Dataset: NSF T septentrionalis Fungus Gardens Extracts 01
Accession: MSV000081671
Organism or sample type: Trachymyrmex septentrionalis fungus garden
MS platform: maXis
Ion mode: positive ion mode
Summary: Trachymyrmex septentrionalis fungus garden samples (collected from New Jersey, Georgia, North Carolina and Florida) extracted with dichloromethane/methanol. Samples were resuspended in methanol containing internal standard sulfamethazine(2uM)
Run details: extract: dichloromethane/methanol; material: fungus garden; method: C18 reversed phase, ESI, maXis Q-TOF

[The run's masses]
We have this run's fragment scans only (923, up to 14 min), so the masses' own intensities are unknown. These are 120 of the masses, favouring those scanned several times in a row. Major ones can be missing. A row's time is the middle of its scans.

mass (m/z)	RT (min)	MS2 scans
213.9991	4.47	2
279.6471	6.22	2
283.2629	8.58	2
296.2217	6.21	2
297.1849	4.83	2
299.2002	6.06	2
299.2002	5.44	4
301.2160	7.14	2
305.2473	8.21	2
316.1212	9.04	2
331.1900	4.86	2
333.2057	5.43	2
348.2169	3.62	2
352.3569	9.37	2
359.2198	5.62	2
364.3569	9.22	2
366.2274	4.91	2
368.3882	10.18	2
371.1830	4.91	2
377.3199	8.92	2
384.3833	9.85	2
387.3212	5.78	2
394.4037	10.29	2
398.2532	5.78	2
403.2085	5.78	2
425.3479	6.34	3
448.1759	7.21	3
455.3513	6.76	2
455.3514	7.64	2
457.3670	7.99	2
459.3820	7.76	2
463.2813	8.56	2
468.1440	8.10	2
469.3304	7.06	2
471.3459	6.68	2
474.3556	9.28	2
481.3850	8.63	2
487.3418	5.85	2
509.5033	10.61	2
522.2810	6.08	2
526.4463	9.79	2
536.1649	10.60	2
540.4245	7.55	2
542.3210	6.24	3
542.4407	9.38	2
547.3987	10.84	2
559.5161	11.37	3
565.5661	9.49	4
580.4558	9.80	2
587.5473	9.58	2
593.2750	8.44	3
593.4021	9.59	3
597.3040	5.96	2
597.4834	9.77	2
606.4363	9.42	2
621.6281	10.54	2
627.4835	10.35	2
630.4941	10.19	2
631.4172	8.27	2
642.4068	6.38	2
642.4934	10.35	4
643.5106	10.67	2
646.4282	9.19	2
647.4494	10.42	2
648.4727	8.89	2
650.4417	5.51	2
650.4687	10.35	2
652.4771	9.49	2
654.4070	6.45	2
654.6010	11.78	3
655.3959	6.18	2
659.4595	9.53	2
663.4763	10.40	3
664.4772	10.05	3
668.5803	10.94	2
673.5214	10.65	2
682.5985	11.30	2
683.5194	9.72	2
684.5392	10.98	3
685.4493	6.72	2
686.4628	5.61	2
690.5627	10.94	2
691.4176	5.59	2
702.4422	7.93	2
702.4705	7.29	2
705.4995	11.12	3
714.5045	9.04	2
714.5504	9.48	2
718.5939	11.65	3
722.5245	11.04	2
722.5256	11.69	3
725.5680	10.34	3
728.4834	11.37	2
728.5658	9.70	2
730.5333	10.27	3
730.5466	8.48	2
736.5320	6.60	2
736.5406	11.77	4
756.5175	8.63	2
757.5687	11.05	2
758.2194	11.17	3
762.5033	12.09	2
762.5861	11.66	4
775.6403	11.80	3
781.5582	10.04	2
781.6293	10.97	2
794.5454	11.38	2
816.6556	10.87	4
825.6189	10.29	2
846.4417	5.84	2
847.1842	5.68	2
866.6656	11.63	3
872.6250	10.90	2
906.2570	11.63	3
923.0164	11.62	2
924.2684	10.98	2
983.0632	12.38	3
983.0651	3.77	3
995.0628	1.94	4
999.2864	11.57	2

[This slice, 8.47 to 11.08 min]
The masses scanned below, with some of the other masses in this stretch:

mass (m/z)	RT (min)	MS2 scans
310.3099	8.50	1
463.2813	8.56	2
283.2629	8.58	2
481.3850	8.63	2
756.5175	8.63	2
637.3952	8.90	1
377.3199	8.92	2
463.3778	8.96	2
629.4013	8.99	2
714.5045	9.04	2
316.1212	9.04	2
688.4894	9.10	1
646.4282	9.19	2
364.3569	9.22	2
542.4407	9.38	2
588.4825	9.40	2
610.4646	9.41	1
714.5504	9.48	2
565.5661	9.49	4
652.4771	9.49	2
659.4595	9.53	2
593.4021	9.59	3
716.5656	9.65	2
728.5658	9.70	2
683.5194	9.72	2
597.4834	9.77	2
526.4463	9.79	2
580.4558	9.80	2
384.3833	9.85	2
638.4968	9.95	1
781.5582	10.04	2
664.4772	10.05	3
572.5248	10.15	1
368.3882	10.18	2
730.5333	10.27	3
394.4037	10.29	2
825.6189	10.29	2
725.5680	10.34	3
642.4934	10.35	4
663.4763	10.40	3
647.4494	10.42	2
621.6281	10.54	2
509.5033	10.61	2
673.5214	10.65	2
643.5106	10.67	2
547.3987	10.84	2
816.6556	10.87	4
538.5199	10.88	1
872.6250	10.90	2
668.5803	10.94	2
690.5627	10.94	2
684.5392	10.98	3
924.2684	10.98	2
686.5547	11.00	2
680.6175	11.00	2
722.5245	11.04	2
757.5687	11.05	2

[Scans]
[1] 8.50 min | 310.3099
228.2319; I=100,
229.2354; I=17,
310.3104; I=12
Likely formula C20H39NO ([M+H]+, ion C20H40NO+). Estimated probability 0.92.
Candidates for C20H39NO [M+H]+, with the chance of each: N-cyclohexyltetradecanamide, CCCCCCCCCCCCCC(=O)NC1CCCCC1 (31%) | something else (69%)
Assigned peaks: 310.3104: C20H40NO+ precursor | 228.2319: C14H30NO+ (C6H10 lost)

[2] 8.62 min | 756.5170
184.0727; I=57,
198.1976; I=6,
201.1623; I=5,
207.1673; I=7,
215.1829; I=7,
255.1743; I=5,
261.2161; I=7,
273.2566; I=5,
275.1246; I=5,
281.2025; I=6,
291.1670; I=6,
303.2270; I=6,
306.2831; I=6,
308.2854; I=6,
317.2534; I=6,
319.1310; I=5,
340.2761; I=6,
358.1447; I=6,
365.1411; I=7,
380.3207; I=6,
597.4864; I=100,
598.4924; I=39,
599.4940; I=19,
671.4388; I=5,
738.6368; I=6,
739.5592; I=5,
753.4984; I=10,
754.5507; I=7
The ion is C41H75NO9P+. Estimated probability 0.92. Likely class: Glycerophospholipids.
Assigned peaks: 319.1310: C14H24O6P+ | 275.1246: C9H24O7P+ | 273.2566: C20H33+ | 255.1743: C18H23O+ | 184.0727: C5H15NO4P+

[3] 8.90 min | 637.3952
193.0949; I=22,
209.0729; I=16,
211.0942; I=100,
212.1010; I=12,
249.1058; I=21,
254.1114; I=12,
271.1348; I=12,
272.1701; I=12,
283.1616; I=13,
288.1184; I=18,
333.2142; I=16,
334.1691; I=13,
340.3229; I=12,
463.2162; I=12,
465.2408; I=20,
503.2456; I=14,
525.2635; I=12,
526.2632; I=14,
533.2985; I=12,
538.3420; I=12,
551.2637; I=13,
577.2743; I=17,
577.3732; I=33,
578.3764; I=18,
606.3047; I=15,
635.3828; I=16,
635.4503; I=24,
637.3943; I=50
Tentative composition C35H57O10+. This scan alone may not settle the call. Much of the strong signal is not assigned to this ion.

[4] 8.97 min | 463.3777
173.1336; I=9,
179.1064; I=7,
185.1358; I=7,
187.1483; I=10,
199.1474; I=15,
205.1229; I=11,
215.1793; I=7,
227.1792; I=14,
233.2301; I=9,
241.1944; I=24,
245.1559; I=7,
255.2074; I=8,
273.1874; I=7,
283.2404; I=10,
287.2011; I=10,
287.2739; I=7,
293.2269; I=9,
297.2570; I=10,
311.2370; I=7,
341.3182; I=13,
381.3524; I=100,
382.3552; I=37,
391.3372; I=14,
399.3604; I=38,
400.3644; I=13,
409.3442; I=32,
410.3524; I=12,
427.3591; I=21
Likely formula C29H50O4 ([M+H]+, ion C29H51O4+). Estimated probability 0.98.
Assigned peaks: 410.3524: C29H46O+• | 409.3442: C29H45O+ (3 H2O lost) | 399.3604: C28H47O+ (CH2O2 + H2O lost) | 391.3372: C29H43+ | 381.3524: C28H45+ | 287.2739: C21H35+ (C8H16O4 lost) | 241.1944: C18H25+ | 227.1792: C17H23+ | 215.1793: C16H23+ | 205.1229: C13H17O2+ | 199.1474: C15H19+ | 187.1483: C14H19+ | 179.1064: C11H15O2+

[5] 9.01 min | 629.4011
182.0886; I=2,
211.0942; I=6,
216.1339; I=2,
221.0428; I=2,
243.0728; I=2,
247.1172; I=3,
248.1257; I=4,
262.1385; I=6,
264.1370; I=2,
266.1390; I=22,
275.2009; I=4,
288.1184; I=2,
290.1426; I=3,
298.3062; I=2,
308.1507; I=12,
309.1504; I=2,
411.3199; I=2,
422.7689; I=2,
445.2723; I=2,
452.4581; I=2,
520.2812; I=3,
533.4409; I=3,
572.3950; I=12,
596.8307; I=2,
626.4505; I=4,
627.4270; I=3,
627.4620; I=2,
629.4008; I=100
Tentative composition C35H58NaO8+. Another ion of the same compound would help confirm this.

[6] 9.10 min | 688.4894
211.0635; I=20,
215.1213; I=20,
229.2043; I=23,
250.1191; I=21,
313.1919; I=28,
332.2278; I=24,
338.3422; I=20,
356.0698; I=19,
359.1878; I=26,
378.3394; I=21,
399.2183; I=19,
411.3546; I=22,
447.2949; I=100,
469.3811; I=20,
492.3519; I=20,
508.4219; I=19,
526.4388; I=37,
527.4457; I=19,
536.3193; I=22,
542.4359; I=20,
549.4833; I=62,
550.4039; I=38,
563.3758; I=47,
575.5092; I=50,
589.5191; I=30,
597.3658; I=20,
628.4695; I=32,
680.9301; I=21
Tentative composition C39H71KNO6+. Another ion of the same compound would help confirm this.

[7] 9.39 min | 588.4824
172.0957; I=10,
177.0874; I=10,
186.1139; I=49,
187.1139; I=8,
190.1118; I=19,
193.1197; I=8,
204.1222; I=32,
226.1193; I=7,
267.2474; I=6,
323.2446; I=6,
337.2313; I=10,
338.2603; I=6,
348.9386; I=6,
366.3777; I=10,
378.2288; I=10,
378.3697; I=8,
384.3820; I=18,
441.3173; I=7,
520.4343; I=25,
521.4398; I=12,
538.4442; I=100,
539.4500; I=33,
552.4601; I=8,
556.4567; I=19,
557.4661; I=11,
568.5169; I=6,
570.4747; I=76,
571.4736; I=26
Likely formula C33H65NO7 ([M+H]+, ion C33H66NO7+). Estimated probability 0.94.
Assigned peaks: 570.4747: C33H64NO6+ (H2O lost) | 556.4567: C32H62NO6+ (CH4O lost) | 552.4601: C33H62NO5+ (2 H2O lost) | 538.4442: C32H60NO5+ | 520.4343: C32H58NO4+ | 384.3820: C24H50NO2+ | 204.1222: C9H18NO4+ | 172.0957: C8H14NO3+

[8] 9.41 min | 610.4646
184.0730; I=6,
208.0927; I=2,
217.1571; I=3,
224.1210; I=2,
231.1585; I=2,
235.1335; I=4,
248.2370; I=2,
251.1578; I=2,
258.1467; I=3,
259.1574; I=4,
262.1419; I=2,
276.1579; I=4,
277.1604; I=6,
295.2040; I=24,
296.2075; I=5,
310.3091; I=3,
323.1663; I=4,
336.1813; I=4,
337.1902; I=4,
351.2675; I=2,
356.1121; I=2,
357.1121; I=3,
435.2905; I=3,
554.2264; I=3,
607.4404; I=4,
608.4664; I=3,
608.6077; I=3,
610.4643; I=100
Elutes with scan 7, and together they fit one molecule, C33H65NO7, as [M+H]+ there and [M+Na]+ here. The ion is then C33H65NNaO7+.
Assigned peaks: 610.4643: C33H65NNaO7+ precursor | 310.3091: C20H40NO+ | 259.1574: C16H21NO2+• | 248.2370: C17H30N+ | 235.1335: C14H19O3+ | 231.1585: C12H23O4+ | 217.1571: C13H22NaO+

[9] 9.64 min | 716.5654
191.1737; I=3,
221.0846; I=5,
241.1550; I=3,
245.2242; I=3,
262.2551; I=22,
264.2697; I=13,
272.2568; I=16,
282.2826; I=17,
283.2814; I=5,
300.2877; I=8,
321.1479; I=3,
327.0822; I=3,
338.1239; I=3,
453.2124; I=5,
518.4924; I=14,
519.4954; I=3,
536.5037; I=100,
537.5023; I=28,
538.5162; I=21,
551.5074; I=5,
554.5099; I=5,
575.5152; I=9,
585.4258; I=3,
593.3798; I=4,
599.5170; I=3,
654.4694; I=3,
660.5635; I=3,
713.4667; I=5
Likely formula C40H77NO9 ([M+H]+, ion C40H78NO9+). This scan alone may not settle the call. Estimated probability 0.73.
Assigned peaks: 537.5023: C38H65O+ | 536.5037: C34H66NO3+ (C6H12O6 lost) | 518.4924: C34H64NO2+ (C6H14O7 lost)

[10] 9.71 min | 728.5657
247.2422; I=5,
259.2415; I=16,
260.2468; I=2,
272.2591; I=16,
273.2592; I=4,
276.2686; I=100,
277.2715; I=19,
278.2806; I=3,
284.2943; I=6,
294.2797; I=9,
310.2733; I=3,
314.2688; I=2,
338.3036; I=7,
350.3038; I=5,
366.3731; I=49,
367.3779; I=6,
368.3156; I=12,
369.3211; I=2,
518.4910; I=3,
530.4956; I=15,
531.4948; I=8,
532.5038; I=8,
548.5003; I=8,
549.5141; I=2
Likely formula C41H77NO9 ([M+H]+, ion C41H78NO9+). Estimated probability 0.97.
Assigned peaks: 368.3156: C22H42NO3+ | 366.3731: C24H48NO+ | 350.3038: C22H40NO2+ | 338.3036: C21H40NO2+ | 294.2797: C19H36NO+ | 284.2943: C18H38NO+ | 276.2686: C19H34N+ | 272.2591: C16H34NO2+ | 259.2415: C19H31+ | 247.2422: C18H31+

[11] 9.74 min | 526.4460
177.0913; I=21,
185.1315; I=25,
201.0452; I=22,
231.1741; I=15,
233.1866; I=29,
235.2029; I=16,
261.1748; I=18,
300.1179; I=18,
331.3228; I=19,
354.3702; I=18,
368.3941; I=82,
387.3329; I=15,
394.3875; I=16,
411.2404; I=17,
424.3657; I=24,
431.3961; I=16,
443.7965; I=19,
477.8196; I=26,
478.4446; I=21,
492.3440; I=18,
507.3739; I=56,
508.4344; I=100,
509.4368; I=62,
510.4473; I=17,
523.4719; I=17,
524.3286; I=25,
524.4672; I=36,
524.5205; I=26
Tentative composition C31H60NO5+.

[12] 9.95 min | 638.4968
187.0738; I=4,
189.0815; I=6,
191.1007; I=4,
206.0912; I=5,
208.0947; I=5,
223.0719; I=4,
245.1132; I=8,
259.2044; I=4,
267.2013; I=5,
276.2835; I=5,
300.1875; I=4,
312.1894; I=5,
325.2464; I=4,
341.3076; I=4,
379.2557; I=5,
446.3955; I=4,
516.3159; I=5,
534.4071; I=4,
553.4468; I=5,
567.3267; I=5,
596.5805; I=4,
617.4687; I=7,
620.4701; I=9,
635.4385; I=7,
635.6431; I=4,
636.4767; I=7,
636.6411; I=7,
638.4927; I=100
Tentative composition C35H69NNaO7+. Another ion of the same compound would help confirm this.

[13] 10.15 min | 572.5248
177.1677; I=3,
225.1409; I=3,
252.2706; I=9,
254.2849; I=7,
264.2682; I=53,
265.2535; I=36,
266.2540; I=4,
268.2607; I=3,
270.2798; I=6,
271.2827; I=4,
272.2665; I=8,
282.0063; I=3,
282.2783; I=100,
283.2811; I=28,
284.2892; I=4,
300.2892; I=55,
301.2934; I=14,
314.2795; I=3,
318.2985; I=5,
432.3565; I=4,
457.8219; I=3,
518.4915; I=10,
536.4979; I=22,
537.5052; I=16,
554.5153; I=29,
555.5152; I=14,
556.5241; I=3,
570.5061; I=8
Likely formula C34H69NO5 ([M+H]+, ion C34H70NO5+). Estimated probability 0.97.
Assigned peaks: 554.5153: C34H68NO4+ (H2O lost) | 518.4915: C34H64NO2+ (3 H2O lost) | 318.2985: C18H40NO3+ | 300.2892: C18H38NO2+ | 282.2783: C18H36NO+ | 270.2798: C17H36NO+ | 265.2535: C18H33O+ | 264.2682: C18H34N+ | 254.2849: C17H36N+

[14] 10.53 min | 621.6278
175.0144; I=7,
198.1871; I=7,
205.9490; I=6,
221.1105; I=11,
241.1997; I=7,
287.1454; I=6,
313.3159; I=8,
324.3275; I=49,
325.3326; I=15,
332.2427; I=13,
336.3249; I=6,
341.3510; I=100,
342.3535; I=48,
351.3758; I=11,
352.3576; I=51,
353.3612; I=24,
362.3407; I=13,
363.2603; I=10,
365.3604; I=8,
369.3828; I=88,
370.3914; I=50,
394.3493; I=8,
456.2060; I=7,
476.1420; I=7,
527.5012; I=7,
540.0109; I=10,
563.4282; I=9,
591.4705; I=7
Tentative formulas, best first: C40H81N2O2+ 0.22.

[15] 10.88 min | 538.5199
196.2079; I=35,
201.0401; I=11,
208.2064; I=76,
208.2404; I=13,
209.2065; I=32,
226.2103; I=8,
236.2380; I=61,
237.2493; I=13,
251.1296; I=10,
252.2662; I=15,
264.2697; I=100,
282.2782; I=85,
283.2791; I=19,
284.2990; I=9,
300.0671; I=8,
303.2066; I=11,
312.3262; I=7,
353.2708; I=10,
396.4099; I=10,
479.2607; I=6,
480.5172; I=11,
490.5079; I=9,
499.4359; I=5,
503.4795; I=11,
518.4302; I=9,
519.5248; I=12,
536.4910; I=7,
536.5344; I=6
[M+H]+ of Cer 34:1;O2, C34H67NO3 (rule-based lipid annotation). Only the total of carbons and double bonds is known.
Assigned peaks: 503.4795: C34H63O2+ (H2O + NH3 lost) | 312.3262: C20H42NO+ | 282.2782: C18H36NO+ | 236.2380: C16H30N+ | 208.2064: C14H26N+

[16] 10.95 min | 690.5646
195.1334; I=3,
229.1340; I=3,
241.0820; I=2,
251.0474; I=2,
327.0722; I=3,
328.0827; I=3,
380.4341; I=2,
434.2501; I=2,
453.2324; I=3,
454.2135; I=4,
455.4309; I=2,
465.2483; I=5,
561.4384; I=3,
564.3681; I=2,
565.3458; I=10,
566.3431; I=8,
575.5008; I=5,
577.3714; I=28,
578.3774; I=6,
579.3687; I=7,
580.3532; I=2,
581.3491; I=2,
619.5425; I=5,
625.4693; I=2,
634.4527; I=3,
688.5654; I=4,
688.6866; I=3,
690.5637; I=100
Tentative composition C40H77NNaO6+. Another ion of the same compound would help confirm this.

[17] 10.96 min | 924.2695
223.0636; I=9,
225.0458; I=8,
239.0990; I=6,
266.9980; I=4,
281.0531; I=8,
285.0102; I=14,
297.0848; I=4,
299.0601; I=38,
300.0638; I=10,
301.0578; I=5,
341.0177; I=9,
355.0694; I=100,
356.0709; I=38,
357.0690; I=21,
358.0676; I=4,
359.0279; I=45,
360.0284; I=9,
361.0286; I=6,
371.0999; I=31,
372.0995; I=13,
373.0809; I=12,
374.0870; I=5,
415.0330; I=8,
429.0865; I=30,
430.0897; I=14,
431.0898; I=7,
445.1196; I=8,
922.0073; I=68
Reads as siloxane background ion. Estimated probability 0.95.

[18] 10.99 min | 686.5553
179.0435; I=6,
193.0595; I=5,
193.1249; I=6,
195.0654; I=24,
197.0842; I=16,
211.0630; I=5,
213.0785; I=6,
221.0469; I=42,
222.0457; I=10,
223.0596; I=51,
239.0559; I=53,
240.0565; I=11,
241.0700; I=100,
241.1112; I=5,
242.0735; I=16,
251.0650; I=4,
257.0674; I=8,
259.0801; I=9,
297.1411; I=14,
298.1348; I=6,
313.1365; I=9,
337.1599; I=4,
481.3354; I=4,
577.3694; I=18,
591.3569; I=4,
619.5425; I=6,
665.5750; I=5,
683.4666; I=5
Tentative composition C39H76NO8+. This scan alone may not settle the call. Estimated probability 0.82.
Assigned peaks: 259.0801: C11H15O7+ | 241.0700: C11H13O6+ | 239.0559: C11H11O6+ | 223.0596: C11H11O5+ | 197.0842: C13H11NO+• | 195.0654: C10H11O4+

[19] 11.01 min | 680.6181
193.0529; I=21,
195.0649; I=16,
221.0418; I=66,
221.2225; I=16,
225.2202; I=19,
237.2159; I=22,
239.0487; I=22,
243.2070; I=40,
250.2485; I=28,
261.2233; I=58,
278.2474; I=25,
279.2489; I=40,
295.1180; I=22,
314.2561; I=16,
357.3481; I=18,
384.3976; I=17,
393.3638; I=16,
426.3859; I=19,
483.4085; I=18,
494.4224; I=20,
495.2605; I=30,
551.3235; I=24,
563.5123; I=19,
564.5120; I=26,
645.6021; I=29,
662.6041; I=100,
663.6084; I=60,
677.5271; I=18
Likely formula C42H81NO5 ([M+H]+, ion C42H82NO5+). Much of the strong signal is not assigned to this ion.

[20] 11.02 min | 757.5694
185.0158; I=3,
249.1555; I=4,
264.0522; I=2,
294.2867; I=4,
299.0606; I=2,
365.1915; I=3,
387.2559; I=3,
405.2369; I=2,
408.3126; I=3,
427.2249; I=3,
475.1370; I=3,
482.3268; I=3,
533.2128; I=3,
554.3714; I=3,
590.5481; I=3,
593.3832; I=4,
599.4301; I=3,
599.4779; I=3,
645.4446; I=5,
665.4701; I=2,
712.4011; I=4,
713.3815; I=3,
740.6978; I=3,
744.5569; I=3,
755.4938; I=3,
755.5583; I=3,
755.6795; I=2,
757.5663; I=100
Tentative composition C38H82N2O10P+. Another ion of the same compound would help confirm this.

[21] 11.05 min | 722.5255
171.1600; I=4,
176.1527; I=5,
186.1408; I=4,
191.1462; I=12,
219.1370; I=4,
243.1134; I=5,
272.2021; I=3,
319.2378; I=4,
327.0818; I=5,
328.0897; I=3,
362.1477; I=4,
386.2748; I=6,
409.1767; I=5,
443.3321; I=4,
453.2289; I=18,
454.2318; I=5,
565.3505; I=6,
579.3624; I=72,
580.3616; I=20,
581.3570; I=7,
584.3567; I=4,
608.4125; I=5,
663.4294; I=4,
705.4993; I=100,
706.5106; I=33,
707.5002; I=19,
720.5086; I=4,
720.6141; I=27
Tentative composition C45H73NO4P+. Another ion of the same compound would help confirm this. Estimated probability 0.53.
Assigned peaks: 707.5002: C44H70NO4P+• | 706.5106: C45H71O4P+• | 705.4993: C45H70O4P+ (NH3 lost) | 443.3321: C32H43O+ | 243.1134: C12H20O3P+

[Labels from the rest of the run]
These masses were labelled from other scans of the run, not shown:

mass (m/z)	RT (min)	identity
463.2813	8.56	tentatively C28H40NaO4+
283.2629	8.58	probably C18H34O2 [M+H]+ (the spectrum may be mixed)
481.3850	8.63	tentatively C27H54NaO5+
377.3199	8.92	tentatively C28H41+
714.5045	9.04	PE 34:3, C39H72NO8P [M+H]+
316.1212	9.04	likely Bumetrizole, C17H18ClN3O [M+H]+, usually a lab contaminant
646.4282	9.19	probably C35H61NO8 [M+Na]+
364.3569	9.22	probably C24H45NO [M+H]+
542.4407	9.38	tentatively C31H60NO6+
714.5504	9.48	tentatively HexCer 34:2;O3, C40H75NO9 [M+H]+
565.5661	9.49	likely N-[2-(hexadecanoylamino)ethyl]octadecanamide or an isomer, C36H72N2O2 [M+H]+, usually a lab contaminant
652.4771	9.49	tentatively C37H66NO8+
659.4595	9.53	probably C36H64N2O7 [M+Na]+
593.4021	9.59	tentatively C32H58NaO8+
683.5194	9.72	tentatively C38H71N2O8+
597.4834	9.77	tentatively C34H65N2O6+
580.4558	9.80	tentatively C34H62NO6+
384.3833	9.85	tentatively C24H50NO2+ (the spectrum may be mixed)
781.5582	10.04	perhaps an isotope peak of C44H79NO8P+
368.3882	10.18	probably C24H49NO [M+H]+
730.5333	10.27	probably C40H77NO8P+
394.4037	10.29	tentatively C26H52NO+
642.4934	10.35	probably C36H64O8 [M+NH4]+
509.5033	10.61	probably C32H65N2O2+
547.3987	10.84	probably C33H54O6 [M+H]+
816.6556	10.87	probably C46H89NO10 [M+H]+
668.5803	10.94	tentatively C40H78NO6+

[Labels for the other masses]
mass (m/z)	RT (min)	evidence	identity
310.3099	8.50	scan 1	probably C20H39NO [M+H]+
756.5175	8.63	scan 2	C41H75NO9P+
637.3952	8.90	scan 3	tentatively C35H57O10+ (the spectrum may be mixed)
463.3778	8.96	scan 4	probably C29H50O4 [M+H]+
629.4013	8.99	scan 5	tentatively C35H58NaO8+
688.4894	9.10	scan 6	tentatively C39H71KNO6+
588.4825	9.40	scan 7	probably C33H65NO7 [M+H]+
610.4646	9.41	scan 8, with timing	probably [M+Na]+ of the molecule that gives 588.4825 (C33H65NO7)
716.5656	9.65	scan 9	probably C40H77NO9 [M+H]+
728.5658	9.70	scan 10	probably C41H77NO9 [M+H]+
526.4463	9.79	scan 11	tentatively C31H60NO5+
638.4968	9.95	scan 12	tentatively C35H69NNaO7+
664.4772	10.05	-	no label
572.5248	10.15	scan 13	probably C34H69NO5 [M+H]+
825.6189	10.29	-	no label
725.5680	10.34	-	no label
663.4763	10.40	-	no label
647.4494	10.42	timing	probably [M+Na]+ of the molecule that gives 642.4934 (C36H64O8)
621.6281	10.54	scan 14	no label
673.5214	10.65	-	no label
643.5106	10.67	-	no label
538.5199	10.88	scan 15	Cer 34:1;O2, C34H67NO3 [M+H]+
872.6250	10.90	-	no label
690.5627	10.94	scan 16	tentatively C40H77NNaO6+
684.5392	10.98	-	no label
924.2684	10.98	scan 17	probably a siloxane background ion
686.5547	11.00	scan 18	tentatively C39H76NO8+
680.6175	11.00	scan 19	probably C42H81NO5 [M+H]+ (the spectrum may be mixed)
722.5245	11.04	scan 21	tentatively C45H73NO4P+
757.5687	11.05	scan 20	tentatively C38H82N2O10P+

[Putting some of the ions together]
- At 9.40 min, 2 masses probably come from one molecule, C33H65NO7: 588.4825 [M+H]+ and 610.4646 [M+Na]+.
- At 10.35 min, 2 masses probably come from one molecule, C36H64O8: 642.4934 [M+NH4]+ and 647.4494 [M+Na]+.